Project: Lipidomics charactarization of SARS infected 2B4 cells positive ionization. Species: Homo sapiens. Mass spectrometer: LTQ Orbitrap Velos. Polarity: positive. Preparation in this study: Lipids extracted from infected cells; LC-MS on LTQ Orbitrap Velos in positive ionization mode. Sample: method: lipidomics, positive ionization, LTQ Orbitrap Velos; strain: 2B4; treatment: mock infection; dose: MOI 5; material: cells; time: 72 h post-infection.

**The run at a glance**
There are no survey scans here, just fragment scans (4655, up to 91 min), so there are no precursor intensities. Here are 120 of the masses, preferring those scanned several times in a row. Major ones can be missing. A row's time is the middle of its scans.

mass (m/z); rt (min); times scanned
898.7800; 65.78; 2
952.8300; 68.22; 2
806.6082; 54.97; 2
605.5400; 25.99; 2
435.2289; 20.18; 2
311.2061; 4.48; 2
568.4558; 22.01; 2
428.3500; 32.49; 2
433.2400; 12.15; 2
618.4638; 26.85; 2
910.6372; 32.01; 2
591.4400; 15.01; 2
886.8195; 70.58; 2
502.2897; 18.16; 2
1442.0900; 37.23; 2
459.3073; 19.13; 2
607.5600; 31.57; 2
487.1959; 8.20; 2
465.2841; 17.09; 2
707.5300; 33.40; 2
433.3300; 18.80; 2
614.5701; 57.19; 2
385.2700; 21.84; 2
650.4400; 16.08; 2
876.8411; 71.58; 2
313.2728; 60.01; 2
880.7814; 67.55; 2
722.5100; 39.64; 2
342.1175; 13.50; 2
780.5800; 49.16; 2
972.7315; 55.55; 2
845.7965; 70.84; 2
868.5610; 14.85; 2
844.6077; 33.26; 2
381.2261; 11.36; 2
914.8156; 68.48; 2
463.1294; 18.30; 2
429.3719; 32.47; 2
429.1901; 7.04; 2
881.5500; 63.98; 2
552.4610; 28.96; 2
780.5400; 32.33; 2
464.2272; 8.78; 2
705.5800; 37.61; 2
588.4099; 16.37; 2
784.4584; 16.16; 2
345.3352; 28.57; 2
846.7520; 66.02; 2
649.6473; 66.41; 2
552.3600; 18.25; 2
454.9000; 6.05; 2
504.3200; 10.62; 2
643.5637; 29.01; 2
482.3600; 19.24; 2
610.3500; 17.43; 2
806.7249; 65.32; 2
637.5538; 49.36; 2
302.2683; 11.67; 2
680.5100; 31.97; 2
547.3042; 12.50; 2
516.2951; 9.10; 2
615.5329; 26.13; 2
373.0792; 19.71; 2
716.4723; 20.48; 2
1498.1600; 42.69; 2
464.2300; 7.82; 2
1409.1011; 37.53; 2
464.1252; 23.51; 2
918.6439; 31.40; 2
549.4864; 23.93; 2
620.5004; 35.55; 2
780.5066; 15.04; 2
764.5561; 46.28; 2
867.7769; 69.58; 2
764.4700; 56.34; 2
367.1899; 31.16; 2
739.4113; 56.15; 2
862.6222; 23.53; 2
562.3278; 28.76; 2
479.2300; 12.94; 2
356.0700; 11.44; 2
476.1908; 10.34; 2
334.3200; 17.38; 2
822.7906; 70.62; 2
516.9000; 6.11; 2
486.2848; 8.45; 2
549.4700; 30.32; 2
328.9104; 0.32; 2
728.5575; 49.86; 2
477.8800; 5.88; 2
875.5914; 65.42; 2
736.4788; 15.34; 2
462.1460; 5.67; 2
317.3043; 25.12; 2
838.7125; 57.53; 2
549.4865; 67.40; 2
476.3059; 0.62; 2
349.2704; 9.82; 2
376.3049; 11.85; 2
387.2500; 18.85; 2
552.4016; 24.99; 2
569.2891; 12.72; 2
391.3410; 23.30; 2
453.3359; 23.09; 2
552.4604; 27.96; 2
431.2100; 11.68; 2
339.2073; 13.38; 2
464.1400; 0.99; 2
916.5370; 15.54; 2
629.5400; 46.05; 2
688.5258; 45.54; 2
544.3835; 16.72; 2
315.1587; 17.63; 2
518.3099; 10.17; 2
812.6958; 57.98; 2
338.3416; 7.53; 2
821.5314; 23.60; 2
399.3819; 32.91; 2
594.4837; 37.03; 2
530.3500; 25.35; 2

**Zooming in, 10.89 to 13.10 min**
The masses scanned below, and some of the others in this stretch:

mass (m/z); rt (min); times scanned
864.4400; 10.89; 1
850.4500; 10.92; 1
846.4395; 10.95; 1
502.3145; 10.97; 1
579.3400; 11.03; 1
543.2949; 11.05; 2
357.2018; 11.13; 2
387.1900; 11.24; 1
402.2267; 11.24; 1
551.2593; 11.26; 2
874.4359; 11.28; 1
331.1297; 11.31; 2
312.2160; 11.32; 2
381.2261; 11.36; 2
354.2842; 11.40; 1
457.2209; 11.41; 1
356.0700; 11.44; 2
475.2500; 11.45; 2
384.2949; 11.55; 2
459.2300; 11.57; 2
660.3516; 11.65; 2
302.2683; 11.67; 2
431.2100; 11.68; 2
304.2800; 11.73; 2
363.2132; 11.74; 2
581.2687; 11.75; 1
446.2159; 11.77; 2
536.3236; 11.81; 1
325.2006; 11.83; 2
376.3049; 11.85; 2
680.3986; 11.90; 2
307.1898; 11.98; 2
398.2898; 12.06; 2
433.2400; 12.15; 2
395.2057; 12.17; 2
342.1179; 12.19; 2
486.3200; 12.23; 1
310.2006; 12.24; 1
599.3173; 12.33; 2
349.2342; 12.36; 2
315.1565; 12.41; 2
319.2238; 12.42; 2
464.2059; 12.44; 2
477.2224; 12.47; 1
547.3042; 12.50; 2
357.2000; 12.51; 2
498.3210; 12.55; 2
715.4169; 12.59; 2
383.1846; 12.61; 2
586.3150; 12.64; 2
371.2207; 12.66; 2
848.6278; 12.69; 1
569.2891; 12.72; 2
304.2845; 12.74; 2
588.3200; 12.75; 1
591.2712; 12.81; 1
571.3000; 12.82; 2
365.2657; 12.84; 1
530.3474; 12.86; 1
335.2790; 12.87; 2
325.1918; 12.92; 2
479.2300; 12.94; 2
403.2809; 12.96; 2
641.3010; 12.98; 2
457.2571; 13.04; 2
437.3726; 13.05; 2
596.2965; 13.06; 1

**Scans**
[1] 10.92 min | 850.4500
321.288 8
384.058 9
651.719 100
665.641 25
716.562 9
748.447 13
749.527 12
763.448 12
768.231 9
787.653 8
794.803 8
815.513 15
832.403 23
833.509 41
Ion formula probably C42H69NNaO15+. This scan alone may not settle the call. Much of the strong signal is not assigned to this ion.

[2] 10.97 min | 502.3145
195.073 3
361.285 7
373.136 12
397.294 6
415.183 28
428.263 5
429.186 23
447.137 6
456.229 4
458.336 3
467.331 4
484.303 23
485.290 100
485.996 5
Precursor loses NH3 to 485.290, H2O to 484.303.

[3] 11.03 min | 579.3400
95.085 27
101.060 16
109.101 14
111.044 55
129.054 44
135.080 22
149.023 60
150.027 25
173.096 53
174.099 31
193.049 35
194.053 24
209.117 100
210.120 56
Small ions: 109.101 C8H13+, 101.060 C5H9O2+, 95.085 C7H11+.

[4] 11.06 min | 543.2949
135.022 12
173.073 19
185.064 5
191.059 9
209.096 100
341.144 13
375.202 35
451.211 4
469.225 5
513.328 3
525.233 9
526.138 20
Ion formula probably C31H43O8+. This scan alone may not settle the call. Estimated probability 0.69.
Assigned peaks:
209.096 C15H13O+
375.202 C18H31O8+ loss of C13H12

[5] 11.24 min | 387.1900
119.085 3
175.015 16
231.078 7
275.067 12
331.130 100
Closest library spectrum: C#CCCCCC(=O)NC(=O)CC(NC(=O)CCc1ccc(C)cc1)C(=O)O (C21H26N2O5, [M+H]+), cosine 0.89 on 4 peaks; too weak to name it.

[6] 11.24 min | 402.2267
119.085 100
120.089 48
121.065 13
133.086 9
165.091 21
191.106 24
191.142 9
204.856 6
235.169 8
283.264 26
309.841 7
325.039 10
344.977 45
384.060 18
Ion C23H32NO5+, likely [M+NH4]+ of C23H28O5; structure open. Estimated probability 0.81.
Assigned peaks:
119.085 C9H11+
121.065 C8H9O+
165.091 C10H13O2+
191.106 C12H15O2+
191.142 C13H19O+
235.169 C15H23O2+ loss of C8H9NO3

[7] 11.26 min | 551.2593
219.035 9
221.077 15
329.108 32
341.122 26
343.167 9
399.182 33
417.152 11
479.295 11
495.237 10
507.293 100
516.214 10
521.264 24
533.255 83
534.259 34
Ion formula probably C30H40NaO8+. This scan alone may not settle the call.

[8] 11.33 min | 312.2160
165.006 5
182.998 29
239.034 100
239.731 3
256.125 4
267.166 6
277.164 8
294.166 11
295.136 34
The ion is C17H30NO4+. This scan alone may not settle the call. Much of the strong signal is not assigned to this ion.

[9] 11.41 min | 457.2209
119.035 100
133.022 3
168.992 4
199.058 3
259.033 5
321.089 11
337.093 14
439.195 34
Ion formula probably C26H33O7+. Another ion of the same compound would help confirm this. Estimated probability 0.60.
Assigned peaks:
119.035 C4H7O4+

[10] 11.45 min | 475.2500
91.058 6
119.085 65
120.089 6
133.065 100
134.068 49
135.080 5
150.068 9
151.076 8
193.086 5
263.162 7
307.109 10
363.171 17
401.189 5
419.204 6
Small ions: 151.076 C9H11O2+, 135.080 C9H11O+, 119.085 C9H11+.

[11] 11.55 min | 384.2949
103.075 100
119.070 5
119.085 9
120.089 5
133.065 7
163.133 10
Ion C18H42NO7+, likely [M+NH4]+ of C18H38O7; structure open. Estimated probability 0.98.
Assigned peaks:
103.075 C5H11O2+
119.070 C5H11O3+
119.085 C9H11+
133.065 C9H9O+
163.133 C8H19O3+
Candidates for C18H38O7 [M+NH4]+, with the chance of each:
CCCCOCCOCCOCOCOCCOCCOCCCC (in silico) (0.19)
something else (0.81)

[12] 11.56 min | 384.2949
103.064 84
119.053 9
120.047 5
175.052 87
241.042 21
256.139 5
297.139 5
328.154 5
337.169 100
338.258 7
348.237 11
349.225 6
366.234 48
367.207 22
The ion is C18H42NO7+. This scan alone may not settle the call. Much of the strong signal is not assigned to this ion.

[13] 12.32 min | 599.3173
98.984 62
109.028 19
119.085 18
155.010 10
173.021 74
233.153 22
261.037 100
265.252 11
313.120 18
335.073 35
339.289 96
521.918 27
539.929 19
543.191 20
Ion C27H52O12P+, likely [M+H]+ of C27H51O12P; structure open. Estimated probability 0.92. Likely class: Glycerophospholipids.
Assigned peaks:
98.984 H4O4P+
109.028 C6H5O2+
119.085 C9H11+
155.010 C3H8O5P+
173.021 C3H10O6P+
233.153 C15H21O2+
261.037 C6H14O9P+
265.252 C18H33O+
313.120 C15H22O5P+
335.073 C9H20O11P+
339.289 C21H39O3+

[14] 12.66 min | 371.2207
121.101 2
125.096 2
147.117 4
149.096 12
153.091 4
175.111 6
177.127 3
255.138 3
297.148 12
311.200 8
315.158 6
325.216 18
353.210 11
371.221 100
The ion is C23H31O4+. Estimated probability 0.99.
Assigned peaks:
121.101 C9H13+
125.096 C8H13O+
147.117 C11H15+
149.096 C10H13O+
153.091 C9H13O2+
175.111 C12H15O+ loss of C11H16O3
177.127 C12H17O+ loss of C11H14O3
255.138 C17H19O2+ loss of C6H12O2
297.148 C19H21O3+ loss of C4H10O
311.200 C21H27O2+ loss of C2H4O2
315.158 C19H23O4+ loss of C4H8
325.216 C22H29O2+ loss of CH2O2
353.210 C23H29O3+ loss of H2O
371.221 C23H31O4+ precursor

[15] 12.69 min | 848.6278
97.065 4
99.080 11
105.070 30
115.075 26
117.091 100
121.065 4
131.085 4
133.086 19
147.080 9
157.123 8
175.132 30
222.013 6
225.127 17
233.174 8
[M+NH4]+ of C42H86O15, probably CC(O)COC(C)COC(C)COC(C)COC(C)COC(C)COC(C)COC(C)COC(C)COC(C)COC(C)COC(C)COC(C)COC(C)CO. Estimated probability 0.72. Likely class: Organooxygen compounds.
Assigned peaks:
99.080 C6H11O+
105.070 C8H9+
115.075 C6H11O2+
117.091 C6H13O2+
131.085 C10H11+
133.086 C6H13O3+
147.080 C10H11O+
157.123 C9H17O2+
175.132 C9H19O3+
225.127 C16H17O+
233.174 C12H25O4+
Candidates for C42H86O15 [M+NH4]+, with the chance of each:
CC(O)COC(C)COC(C)COC(C)COC(C)COC(C)COC(C)COC(C)COC(C)COC(C)COC(C)COC(C)COC(C)COC(C)CO (0.72)
OCCCOCCCOCCCOCCCOCCCOCCCOCCCOCCCOCCCOCCCOCCCOCCCOCCCOCCCO (0.05)
something else (0.23)

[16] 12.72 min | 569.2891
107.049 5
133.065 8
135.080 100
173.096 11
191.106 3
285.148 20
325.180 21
[M+H]+ of C36H40O6; a weak lead is CC(C)(c1ccc(O)cc1)c1ccc(OCC(O)COc2ccc(C(C)(C)c3ccc(OCC4CO4)cc3)cc2)cc1 or something close to it. Estimated probability 0.51. Likely class: Benzene and substituted derivatives.
Assigned peaks:
107.049 C7H7O+
133.065 C9H9O+
135.080 C9H11O+
173.096 C12H13O+
285.148 C18H21O3+
325.180 C21H25O3+

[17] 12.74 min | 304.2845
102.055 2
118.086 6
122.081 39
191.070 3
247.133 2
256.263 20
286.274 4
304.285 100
[M+H]+ of C17H37NO3; a weak lead is N,N-bis(2-hydroxyethyl)tridecan-1-amine oxide, CCCCCCCCCCCCC[N+]([O-])(CCO)CCO or something close to it. Estimated probability 0.52. Likely class: Organonitrogen compounds.
Assigned peaks:
102.055 C4H8NO2+
118.086 C5H12NO2+ loss of C12H26O
122.081 C4H12NO3+ loss of C13H26
256.263 C16H34NO+ loss of CH4O2
286.274 C17H36NO2+ loss of H2O
304.285 C17H38NO3+ precursor
Candidates for C17H37NO3 [M+H]+, with the chance of each:
N,N-bis(2-hydroxyethyl)tridecan-1-amine oxide, CCCCCCCCCCCCC[N+]([O-])(CCO)CCO (0.38)
something else (0.62)

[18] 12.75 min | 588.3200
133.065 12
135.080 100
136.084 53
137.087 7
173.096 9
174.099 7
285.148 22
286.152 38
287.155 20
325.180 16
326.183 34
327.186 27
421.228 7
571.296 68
Ion formula probably C36H44NO6+. What was isolated is the M+2 isotope of that ion.

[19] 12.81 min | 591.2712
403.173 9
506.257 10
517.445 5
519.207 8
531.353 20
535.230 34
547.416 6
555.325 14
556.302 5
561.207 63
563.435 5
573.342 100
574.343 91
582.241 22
Ion formula probably C36H40NaO6+. Another ion of the same compound would help confirm this.

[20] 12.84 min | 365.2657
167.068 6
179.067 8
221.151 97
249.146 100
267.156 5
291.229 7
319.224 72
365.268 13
Ranked ion formulas (unconfirmed): C20H38NaO4+, score 0.19; C20H36F3O2+, score 0.13. Precursor loses C2H6O to 319.224.

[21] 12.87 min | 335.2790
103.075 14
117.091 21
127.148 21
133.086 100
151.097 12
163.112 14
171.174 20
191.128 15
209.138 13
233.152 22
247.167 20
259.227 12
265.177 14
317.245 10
Ion formula probably C18H39O5+. Estimated probability 0.54.
Assigned peaks:
103.075 C5H11O2+
117.091 C6H13O2+
127.148 C9H19+
151.097 C6H15O4+ loss of C12H24O
163.112 C11H15O+
171.174 C11H23O+ loss of C7H16O4
191.128 C9H19O4+ loss of C9H20O
209.138 C9H21O5+ loss of C9H18
259.227 C15H31O3+ loss of C3H8O2
Candidates for C18H38O5 [M+H]+, with the chance of each:
2-[2-[2-(2-decoxyethoxy)ethoxy]ethoxy]ethanol, CCCCCCCCCCOCCOCCOCCOCCO (0.32)
something else (0.68)

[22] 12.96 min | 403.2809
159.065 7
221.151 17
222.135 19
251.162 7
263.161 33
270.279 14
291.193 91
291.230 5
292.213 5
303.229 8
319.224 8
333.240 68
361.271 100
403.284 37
Precursor loses C2H2O to 361.271.

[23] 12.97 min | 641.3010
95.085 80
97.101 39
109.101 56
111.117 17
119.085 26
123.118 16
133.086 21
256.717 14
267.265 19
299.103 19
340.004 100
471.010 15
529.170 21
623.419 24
Small ions: 119.085 C9H11+, 111.117 C8H15+, 109.101 C8H13+, 97.101 C7H13+, 95.085 C7H11+.

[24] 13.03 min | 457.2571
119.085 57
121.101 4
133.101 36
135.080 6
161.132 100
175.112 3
Ion formula probably C27H37O6+. This scan alone may not settle the call. Estimated probability 0.69.
Assigned peaks:
119.085 C9H11+
121.101 C9H13+
133.101 C10H13+
135.080 C9H11O+
161.132 C12H17+

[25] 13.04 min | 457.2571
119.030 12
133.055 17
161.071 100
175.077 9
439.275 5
Ion formula probably C27H37O6+. This scan alone may not settle the call. Much of the strong signal is not assigned to this ion.

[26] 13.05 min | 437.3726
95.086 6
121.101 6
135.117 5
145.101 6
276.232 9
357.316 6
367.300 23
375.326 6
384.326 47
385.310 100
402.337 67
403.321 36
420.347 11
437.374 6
Ion formula probably C26H49N2O3+. This scan alone may not settle the call.

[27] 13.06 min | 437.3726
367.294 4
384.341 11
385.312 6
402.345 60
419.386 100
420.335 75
Ion formula probably C26H49N2O3+. This scan alone may not settle the call. Much of the strong signal is not assigned to this ion.

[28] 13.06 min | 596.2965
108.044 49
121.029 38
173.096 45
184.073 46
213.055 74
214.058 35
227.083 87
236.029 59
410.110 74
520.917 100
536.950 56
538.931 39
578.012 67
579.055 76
Small ions: 108.044 C6H6NO+.

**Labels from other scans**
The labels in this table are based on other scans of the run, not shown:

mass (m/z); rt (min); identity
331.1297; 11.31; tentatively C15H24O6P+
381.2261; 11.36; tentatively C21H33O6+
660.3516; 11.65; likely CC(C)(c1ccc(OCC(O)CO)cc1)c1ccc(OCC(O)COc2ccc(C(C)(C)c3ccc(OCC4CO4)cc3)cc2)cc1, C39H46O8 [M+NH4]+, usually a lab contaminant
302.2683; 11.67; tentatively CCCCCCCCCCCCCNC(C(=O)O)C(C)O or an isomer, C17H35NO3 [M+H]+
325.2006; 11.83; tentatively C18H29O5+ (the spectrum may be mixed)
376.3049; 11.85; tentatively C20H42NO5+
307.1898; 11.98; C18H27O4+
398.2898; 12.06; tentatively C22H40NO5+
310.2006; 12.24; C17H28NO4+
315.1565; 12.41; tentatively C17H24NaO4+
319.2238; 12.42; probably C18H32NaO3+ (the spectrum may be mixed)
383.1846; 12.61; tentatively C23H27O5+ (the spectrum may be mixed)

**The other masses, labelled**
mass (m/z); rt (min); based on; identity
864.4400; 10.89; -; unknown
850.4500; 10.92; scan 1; tentatively C42H69NNaO15+ (the spectrum may be mixed)
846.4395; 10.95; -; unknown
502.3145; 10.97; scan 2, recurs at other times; unknown (perhaps background, or a peak's tail)
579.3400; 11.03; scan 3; unknown
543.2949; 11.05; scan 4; tentatively C31H43O8+
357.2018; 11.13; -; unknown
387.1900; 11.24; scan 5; unknown
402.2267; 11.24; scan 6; probably C23H28O5 [M+NH4]+
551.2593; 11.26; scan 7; tentatively C30H40NaO8+
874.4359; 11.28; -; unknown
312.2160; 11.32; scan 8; probably C17H30NO4+ (the spectrum may be mixed)
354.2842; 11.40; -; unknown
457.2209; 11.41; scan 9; tentatively C26H33O7+
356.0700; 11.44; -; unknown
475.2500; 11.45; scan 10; unknown
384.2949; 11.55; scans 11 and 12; probably C18H38O7 [M+NH4]+
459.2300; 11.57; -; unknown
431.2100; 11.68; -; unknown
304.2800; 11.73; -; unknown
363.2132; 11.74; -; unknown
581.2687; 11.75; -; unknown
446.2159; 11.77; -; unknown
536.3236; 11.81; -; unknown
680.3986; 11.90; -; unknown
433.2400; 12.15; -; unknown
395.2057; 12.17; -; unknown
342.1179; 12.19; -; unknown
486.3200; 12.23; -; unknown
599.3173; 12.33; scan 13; probably C27H51O12P [M+H]+
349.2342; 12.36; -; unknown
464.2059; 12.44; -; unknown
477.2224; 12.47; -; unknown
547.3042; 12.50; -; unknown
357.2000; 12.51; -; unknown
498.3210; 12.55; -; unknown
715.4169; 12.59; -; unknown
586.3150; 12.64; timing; probably [M+NH4]+ of the molecule that gives 569.2891 (C36H40O6), usually a lab contaminant
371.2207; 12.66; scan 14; C23H31O4+
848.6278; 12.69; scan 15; likely CC(O)COC(C)COC(C)COC(C)COC(C)COC(C)COC(C)COC(C)COC(C)COC(C)COC(C)COC(C)COC(C)COC(C)CO, C42H86O15 [M+NH4]+, usually a lab contaminant
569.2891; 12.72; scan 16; tentatively CC(C)(c1ccc(O)cc1)c1ccc(OCC(O)COc2ccc(C(C)(C)c3ccc(OCC4CO4)cc3)cc2)cc1 or an isomer, C36H40O6 [M+H]+, usually a lab contaminant
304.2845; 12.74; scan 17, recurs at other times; tentatively N,N-bis(2-hydroxyethyl)tridecan-1-amine oxide or an isomer, C17H37NO3 [M+H]+, usually a lab contaminant (perhaps background, or a peak's tail)
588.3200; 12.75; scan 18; perhaps an isotope peak of C36H44NO6+
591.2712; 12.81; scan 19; tentatively C36H40NaO6+
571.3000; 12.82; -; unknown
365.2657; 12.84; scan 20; unknown
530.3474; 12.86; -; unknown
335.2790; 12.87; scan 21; tentatively C18H39O5+
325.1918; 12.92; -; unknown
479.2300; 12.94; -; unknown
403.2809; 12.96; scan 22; unknown
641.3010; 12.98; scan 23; unknown
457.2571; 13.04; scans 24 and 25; tentatively C27H37O6+
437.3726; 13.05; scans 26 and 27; tentatively C26H49N2O3+
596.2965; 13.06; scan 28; unknown

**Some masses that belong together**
- At 12.72 min, 2 masses probably come from one molecule, tentatively CC(C)(c1ccc(O)cc1)c1ccc(OCC(O)COc2ccc(C(C)(C)c3ccc(OCC4CO4)cc3)cc2)cc1 or an isomer (C36H40O6), usually a lab contaminant: 569.2891 [M+H]+ and 586.3150 [M+NH4]+.